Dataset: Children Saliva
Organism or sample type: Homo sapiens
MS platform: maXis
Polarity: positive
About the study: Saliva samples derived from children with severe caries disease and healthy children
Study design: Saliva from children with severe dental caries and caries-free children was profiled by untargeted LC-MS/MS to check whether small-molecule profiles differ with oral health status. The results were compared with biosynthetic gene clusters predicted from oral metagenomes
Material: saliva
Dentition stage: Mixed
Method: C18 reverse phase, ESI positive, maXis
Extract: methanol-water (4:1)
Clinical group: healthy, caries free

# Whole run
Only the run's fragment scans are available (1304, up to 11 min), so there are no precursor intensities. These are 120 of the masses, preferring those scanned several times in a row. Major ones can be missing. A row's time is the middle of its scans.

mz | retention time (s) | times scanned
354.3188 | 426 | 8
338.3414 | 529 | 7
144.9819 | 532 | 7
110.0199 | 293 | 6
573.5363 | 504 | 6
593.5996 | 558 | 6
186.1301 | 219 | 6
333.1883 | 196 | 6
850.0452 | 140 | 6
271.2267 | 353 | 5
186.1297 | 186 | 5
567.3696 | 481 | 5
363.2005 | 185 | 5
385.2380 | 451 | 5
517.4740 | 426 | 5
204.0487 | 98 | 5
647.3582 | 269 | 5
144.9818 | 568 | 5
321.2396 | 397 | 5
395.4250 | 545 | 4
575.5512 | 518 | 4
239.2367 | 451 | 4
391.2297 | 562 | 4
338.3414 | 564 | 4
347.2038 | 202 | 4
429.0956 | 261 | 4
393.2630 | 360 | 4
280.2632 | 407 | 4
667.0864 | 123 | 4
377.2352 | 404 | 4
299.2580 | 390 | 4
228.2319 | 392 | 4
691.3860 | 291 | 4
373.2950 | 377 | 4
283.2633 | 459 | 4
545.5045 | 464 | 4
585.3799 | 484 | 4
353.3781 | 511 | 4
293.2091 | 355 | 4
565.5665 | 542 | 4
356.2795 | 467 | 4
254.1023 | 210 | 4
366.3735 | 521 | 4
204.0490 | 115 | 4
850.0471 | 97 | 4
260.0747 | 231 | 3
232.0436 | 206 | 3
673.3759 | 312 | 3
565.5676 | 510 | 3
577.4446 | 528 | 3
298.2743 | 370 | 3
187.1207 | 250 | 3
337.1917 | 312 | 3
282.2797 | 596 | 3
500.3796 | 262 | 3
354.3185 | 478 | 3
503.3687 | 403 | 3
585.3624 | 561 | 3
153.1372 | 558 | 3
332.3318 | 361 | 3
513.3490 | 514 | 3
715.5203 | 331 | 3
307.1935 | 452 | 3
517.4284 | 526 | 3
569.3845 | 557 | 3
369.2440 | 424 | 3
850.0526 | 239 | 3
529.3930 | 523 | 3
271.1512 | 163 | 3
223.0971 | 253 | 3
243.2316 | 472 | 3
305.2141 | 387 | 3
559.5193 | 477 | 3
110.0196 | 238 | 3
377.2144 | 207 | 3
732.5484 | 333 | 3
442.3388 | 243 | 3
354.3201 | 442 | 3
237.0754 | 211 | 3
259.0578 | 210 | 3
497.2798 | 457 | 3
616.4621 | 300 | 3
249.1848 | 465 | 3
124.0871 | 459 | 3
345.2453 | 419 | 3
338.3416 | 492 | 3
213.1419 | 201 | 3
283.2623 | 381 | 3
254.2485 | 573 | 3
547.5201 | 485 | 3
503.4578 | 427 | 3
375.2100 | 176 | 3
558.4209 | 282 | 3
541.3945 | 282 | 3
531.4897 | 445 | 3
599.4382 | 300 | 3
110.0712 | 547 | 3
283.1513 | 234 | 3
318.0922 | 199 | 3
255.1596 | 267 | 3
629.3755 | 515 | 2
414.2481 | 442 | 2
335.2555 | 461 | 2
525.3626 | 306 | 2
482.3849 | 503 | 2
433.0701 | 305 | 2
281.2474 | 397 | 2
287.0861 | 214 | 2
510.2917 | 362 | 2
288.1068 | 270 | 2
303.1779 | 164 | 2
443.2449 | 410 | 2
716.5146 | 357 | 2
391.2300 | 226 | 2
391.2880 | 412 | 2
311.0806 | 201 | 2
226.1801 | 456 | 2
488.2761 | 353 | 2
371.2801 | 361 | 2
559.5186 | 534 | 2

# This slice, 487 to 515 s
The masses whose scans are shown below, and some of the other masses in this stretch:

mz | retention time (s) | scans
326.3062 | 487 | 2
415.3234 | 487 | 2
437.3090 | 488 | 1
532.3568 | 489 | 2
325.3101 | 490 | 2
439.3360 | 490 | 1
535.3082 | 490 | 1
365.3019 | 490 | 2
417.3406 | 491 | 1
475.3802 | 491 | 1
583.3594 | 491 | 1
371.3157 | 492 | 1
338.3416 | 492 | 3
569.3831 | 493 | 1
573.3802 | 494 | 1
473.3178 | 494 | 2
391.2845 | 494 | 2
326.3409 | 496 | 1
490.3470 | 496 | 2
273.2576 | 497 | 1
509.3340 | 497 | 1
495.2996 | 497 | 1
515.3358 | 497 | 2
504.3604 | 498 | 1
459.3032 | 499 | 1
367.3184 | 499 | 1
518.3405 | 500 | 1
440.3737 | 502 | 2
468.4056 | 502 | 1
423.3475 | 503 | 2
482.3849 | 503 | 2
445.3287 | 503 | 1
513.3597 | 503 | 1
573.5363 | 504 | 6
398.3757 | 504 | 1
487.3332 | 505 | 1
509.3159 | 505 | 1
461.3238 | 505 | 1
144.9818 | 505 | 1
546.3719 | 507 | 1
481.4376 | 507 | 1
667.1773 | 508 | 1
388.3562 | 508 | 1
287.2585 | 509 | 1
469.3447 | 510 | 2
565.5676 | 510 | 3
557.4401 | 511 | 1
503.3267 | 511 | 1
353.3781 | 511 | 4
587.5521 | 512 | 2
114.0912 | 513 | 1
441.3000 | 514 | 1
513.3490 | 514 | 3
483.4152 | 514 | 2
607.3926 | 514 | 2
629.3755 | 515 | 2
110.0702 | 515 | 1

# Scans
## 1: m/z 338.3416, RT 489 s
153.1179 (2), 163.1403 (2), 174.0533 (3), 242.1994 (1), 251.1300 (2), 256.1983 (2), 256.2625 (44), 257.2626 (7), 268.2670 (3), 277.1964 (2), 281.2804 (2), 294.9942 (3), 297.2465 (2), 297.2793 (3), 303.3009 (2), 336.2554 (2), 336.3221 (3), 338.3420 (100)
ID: C22H44NO+; most likely C22H43NO as [M+H]+. No structure assigned. A better scan would help confirm this.
Fragment ions: 338.3420 C22H44NO+ (precursor); 256.2625 C16H34NO+ loss of C6H10

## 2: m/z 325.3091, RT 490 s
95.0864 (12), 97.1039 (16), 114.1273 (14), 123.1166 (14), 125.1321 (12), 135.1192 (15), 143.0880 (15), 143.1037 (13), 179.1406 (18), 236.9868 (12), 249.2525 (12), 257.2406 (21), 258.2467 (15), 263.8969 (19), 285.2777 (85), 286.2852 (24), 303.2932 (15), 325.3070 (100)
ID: Fragments with one fitting formula: 125.1321 C9H17+, 123.1166 C9H15+, 114.1273 C7H16N+, 95.0864 C7H11+. No confident formula. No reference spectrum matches.

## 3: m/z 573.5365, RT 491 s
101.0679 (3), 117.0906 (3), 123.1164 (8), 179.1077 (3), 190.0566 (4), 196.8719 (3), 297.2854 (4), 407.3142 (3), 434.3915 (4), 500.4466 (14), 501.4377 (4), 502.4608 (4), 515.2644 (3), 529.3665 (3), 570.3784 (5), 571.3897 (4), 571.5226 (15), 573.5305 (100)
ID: Fragments with one fitting formula: 123.1164 C9H15+. Tentative formulas, best first: C37H69N2O2+ 0.40. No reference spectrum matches.

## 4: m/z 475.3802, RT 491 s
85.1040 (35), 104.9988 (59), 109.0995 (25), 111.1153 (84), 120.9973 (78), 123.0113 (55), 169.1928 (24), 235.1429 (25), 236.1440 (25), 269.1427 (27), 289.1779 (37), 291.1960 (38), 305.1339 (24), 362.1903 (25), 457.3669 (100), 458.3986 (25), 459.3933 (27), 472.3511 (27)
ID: Ion formula probably C30H51O4+. Some main peaks are unassigned, so the spectrum may be mixed.

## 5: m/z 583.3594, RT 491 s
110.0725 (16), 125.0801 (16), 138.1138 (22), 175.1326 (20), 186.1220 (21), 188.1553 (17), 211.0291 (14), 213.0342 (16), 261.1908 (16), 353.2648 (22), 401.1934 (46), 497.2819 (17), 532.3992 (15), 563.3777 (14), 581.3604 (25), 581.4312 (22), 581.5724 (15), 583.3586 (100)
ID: No confident formula. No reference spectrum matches.

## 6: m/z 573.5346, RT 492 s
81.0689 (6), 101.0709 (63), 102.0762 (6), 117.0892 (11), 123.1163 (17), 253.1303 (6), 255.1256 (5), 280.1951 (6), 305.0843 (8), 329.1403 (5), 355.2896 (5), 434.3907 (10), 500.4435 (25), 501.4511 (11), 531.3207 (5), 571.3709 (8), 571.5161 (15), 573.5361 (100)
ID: Fragments with one fitting formula: 123.1163 C9H15+, 101.0709 C4H9N2O+. Tentative formulas, best first: C37H69N2O2+ 0.27. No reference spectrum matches.

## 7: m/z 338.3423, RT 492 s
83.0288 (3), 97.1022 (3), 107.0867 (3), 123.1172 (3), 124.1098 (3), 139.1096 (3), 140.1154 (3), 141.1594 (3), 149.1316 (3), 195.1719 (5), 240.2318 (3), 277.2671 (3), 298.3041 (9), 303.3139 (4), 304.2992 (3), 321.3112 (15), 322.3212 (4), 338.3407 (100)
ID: Ion formula probably C22H44NO+.

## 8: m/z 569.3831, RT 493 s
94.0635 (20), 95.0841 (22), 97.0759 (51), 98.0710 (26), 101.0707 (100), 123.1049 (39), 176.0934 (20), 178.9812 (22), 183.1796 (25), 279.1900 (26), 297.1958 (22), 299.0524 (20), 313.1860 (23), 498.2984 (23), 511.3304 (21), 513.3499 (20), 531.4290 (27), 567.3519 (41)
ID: Fragments with one fitting formula: 101.0707 C4H9N2O+, 97.0759 C5H9N2+. No confident formula. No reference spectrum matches.

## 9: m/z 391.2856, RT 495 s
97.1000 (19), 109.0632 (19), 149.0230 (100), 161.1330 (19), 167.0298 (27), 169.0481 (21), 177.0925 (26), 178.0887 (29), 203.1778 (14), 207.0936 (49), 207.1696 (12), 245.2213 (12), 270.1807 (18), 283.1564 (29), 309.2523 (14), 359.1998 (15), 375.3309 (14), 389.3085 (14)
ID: Ion formula C24H39O4+; adduct and structure open.

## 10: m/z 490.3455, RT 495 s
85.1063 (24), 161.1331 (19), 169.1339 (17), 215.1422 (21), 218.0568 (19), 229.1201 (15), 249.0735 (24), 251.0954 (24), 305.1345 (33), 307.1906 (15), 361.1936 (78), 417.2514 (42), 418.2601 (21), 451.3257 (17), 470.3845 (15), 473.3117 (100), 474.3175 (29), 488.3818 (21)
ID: Ion formula probably C31H44N3O2+. A better scan would help confirm this.

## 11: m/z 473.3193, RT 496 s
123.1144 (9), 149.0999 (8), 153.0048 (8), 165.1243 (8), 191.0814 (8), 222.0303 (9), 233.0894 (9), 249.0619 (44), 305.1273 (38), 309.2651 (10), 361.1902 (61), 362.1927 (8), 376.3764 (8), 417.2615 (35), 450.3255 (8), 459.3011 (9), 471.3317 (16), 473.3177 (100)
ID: Ion formula C29H46O3P+; adduct and structure open. A better scan would help confirm this.

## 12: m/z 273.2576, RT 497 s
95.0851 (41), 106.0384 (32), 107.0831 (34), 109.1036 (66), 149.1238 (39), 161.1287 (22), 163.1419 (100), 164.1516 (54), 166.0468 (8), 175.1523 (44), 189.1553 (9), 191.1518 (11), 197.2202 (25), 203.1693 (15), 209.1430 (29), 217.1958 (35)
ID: Losses from the precursor: C4H8 to 217.1958. Fragments with one fitting formula: 95.0851 C7H11+. No confident formula. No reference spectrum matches.

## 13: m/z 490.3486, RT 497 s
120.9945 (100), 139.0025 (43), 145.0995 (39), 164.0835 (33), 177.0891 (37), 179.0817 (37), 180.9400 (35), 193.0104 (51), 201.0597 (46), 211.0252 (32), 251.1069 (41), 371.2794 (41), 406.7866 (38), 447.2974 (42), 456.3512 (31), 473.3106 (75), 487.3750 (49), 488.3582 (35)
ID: Ion formula probably C29H49NO3P+. A better scan would help confirm this. Some main peaks are unassigned, so the spectrum may be mixed.

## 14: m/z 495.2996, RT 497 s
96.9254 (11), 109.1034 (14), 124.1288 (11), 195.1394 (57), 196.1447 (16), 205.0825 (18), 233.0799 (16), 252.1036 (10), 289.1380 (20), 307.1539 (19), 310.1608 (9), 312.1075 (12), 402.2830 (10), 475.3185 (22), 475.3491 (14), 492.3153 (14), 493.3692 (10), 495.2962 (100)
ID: Ion formula probably C29H45NaO3P+. This ion alone may not settle the call.

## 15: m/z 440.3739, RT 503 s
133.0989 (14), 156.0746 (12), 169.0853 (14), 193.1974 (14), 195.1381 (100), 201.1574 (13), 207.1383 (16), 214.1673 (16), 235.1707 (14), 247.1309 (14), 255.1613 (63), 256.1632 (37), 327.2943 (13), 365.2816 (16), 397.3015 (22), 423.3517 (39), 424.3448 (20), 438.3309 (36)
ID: Ion formula C26H50NO4+; adduct and structure open. A better scan would help confirm this.

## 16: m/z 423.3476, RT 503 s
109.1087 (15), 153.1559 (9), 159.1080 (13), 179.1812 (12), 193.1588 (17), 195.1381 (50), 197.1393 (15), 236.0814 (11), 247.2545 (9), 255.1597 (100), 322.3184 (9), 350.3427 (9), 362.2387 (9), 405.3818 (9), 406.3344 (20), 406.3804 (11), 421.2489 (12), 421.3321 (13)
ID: Ion formula probably C26H47O4+. A better scan would help confirm this.
Fragment ions: 255.1597 C14H23O4+ loss of C12H24; 195.1381 C12H19O2+; 193.1588 C13H21O+

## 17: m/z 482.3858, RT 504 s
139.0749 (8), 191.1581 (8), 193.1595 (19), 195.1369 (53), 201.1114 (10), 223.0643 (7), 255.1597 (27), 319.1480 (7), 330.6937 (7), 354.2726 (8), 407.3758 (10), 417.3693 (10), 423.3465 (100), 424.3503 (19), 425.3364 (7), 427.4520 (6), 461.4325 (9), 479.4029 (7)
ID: Ion formula probably C28H52NO5+. A better scan would help confirm this.
Fragment ions: 423.3465 C26H47O4+ loss of C2H5NO; 255.1597 C14H23O4+; 201.1114 C10H17O4+; 195.1369 C12H19O2+; 193.1595 C13H21O+; 139.0749 C8H11O2+

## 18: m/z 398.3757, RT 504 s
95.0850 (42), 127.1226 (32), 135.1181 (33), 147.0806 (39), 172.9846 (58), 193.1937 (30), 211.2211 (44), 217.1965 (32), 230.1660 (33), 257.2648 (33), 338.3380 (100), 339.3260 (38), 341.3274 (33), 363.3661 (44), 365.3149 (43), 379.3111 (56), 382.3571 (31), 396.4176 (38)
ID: Fragments with one fitting formula: 127.1226 C7H15N2+, 95.0850 C7H11+. No confident formula. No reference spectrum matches.

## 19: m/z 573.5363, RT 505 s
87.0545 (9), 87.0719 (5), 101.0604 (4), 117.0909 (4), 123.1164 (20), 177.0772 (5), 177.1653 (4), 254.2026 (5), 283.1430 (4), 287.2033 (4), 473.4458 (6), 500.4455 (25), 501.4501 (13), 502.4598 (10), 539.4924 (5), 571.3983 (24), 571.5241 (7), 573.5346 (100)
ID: Fragments with one fitting formula: 123.1164 C9H15+, 101.0604 C5H9O2+, 87.0545 C3H7N2O+. No confident formula. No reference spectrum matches.

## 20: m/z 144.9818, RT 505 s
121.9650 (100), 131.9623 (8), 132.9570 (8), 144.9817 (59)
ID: Ion formula probably C2H7ClO3P+. Some main peaks are unassigned, so the spectrum may be mixed.

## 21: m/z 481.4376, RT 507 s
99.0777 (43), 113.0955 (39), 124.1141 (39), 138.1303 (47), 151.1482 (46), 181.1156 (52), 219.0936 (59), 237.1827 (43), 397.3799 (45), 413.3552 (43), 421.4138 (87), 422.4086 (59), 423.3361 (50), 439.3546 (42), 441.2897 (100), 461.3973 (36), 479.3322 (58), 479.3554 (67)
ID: Losses from the precursor: C2H4O2 to 421.4138. Fragments with one fitting formula: 151.1482 C11H19+. No confident formula. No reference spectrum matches.

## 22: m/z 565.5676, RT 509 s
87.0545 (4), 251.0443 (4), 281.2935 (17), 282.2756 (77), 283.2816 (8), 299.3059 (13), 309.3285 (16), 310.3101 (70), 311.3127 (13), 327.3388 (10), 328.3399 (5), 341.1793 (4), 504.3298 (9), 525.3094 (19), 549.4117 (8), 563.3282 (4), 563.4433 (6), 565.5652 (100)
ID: Ion formula probably C36H73N2O2+.

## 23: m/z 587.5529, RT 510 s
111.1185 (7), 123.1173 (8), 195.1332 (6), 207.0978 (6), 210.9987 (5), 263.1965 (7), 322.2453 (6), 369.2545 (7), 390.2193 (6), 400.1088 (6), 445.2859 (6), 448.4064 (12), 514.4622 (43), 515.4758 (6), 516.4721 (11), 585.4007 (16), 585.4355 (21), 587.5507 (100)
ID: Ion formula probably C36H72N2NaO2+. This ion alone may not settle the call.

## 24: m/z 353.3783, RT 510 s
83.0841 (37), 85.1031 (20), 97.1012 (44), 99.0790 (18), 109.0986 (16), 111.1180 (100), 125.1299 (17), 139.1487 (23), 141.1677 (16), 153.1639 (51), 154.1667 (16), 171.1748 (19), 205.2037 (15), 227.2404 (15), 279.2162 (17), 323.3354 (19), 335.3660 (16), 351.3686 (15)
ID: Ion formula probably C24H49O+.

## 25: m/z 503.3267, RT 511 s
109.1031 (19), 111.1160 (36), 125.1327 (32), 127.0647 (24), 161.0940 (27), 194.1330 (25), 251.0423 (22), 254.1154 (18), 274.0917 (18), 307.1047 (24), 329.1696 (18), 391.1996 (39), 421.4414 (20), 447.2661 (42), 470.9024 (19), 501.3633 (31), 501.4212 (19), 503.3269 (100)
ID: Fragments with one fitting formula: 125.1327 C9H17+, 111.1160 C8H15+. No confident formula. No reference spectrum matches.

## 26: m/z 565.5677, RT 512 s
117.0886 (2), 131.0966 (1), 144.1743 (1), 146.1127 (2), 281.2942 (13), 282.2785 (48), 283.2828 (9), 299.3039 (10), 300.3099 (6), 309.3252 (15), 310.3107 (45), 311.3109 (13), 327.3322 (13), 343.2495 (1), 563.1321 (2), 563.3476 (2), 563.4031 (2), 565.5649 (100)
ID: Likely N-[2-(hexadecanoylamino)ethyl]octadecanamide, CCCCCCCCCCCCCCCCCC(=O)NCCNC(=O)CCCCCCCCCCCCCCC or a close isomer (C36H72N2O2, [M+H]+).
Fragment ions: 565.5649 C36H73N2O2+ (precursor); 310.3107 C20H40NO+; 309.3252 C20H41N2+; 299.3039 C18H39N2O+; 282.2785 C18H36NO+; 281.2942 C18H37N2+

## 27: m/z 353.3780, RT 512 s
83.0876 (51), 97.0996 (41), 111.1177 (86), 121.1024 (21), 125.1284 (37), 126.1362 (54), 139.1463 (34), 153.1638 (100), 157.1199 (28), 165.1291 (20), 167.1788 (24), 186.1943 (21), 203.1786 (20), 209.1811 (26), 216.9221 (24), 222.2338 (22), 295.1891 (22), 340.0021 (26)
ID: Ion formula probably C24H49O+. Some main peaks are unassigned, so the spectrum may be mixed.

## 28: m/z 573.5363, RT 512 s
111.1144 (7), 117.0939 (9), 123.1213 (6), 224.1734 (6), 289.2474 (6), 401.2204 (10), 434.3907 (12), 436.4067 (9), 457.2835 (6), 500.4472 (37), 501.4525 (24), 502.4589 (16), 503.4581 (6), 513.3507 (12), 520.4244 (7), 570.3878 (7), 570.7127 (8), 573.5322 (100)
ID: Tentative formulas, best first: C37H69N2O2+ 0.18. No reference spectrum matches.

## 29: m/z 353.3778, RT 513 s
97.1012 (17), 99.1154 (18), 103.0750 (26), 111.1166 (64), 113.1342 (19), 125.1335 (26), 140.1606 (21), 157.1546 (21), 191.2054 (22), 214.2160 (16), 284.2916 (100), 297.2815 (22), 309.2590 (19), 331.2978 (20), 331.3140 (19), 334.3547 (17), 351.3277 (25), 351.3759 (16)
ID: Ion formula probably C24H49O+. A better scan would help confirm this. Some main peaks are unassigned, so the spectrum may be mixed.

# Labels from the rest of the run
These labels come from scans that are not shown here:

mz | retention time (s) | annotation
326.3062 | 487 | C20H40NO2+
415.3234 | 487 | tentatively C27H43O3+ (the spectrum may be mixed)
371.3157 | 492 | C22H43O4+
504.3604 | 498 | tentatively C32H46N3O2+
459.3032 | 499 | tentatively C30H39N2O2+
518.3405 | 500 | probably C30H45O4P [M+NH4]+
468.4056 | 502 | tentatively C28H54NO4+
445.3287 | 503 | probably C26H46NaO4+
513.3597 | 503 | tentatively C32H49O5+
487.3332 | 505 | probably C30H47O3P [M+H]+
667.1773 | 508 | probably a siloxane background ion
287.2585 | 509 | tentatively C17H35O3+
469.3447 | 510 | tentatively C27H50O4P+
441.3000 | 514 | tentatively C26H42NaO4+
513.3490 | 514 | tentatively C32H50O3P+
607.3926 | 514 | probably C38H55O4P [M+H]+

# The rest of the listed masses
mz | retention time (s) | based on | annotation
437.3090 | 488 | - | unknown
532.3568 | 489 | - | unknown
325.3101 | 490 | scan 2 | unknown
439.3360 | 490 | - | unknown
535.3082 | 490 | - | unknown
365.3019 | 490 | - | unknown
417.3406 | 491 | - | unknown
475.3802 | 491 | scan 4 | tentatively C30H51O4+ (the spectrum may be mixed)
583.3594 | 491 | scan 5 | unknown
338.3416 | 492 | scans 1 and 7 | probably C22H43NO [M+H]+
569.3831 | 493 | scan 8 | unknown
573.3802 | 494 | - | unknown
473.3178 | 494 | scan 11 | probably C29H46O3P+
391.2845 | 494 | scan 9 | probably C24H39O4+
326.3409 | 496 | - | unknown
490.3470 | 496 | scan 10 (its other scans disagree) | tentatively C31H44N3O2+
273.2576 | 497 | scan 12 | unknown
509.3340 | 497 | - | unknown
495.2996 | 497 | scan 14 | tentatively C29H45NaO3P+
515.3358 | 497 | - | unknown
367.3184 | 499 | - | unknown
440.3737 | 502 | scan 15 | probably C26H50NO4+
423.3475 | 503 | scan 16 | tentatively C26H47O4+
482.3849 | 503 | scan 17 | tentatively C28H52NO5+
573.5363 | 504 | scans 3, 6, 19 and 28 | unknown
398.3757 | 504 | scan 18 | unknown
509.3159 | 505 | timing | probably [M+Na]+ of the molecule that gives 487.3332 (C30H47O3P)
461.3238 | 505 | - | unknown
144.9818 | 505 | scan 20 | tentatively C2H7ClO3P+ (the spectrum may be mixed)
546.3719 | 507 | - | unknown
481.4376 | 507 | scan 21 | unknown
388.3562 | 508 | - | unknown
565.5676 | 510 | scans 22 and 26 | likely N-[2-(hexadecanoylamino)ethyl]octadecanamide or an isomer, C36H72N2O2 [M+H]+, usually a lab contaminant
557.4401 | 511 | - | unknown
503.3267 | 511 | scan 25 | unknown
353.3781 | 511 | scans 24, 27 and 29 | tentatively C24H49O+
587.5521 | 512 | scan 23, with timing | probably [M+Na]+ of the molecule that gives 565.5676 (likely N-[2-(hexadecanoylamino)ethyl]octadecanamide or an isomer), usually a lab contaminant
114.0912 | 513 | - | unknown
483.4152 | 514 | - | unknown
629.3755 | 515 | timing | probably [M+Na]+ of the molecule that gives 607.3926 (C38H55O4P)
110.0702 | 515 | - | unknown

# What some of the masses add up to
- At 505 s, 2 masses probably come from one molecule, C30H47O3P: 487.3332 [M+H]+ and 509.3159 [M+Na]+.
- At 510 s, 2 masses probably come from one molecule, likely N-[2-(hexadecanoylamino)ethyl]octadecanamide or an isomer (C36H72N2O2), usually a lab contaminant: 565.5676 [M+H]+ and 587.5521 [M+Na]+.
- At 514 s, 2 masses probably come from one molecule, C38H55O4P: 607.3926 [M+H]+ and 629.3755 [M+Na]+.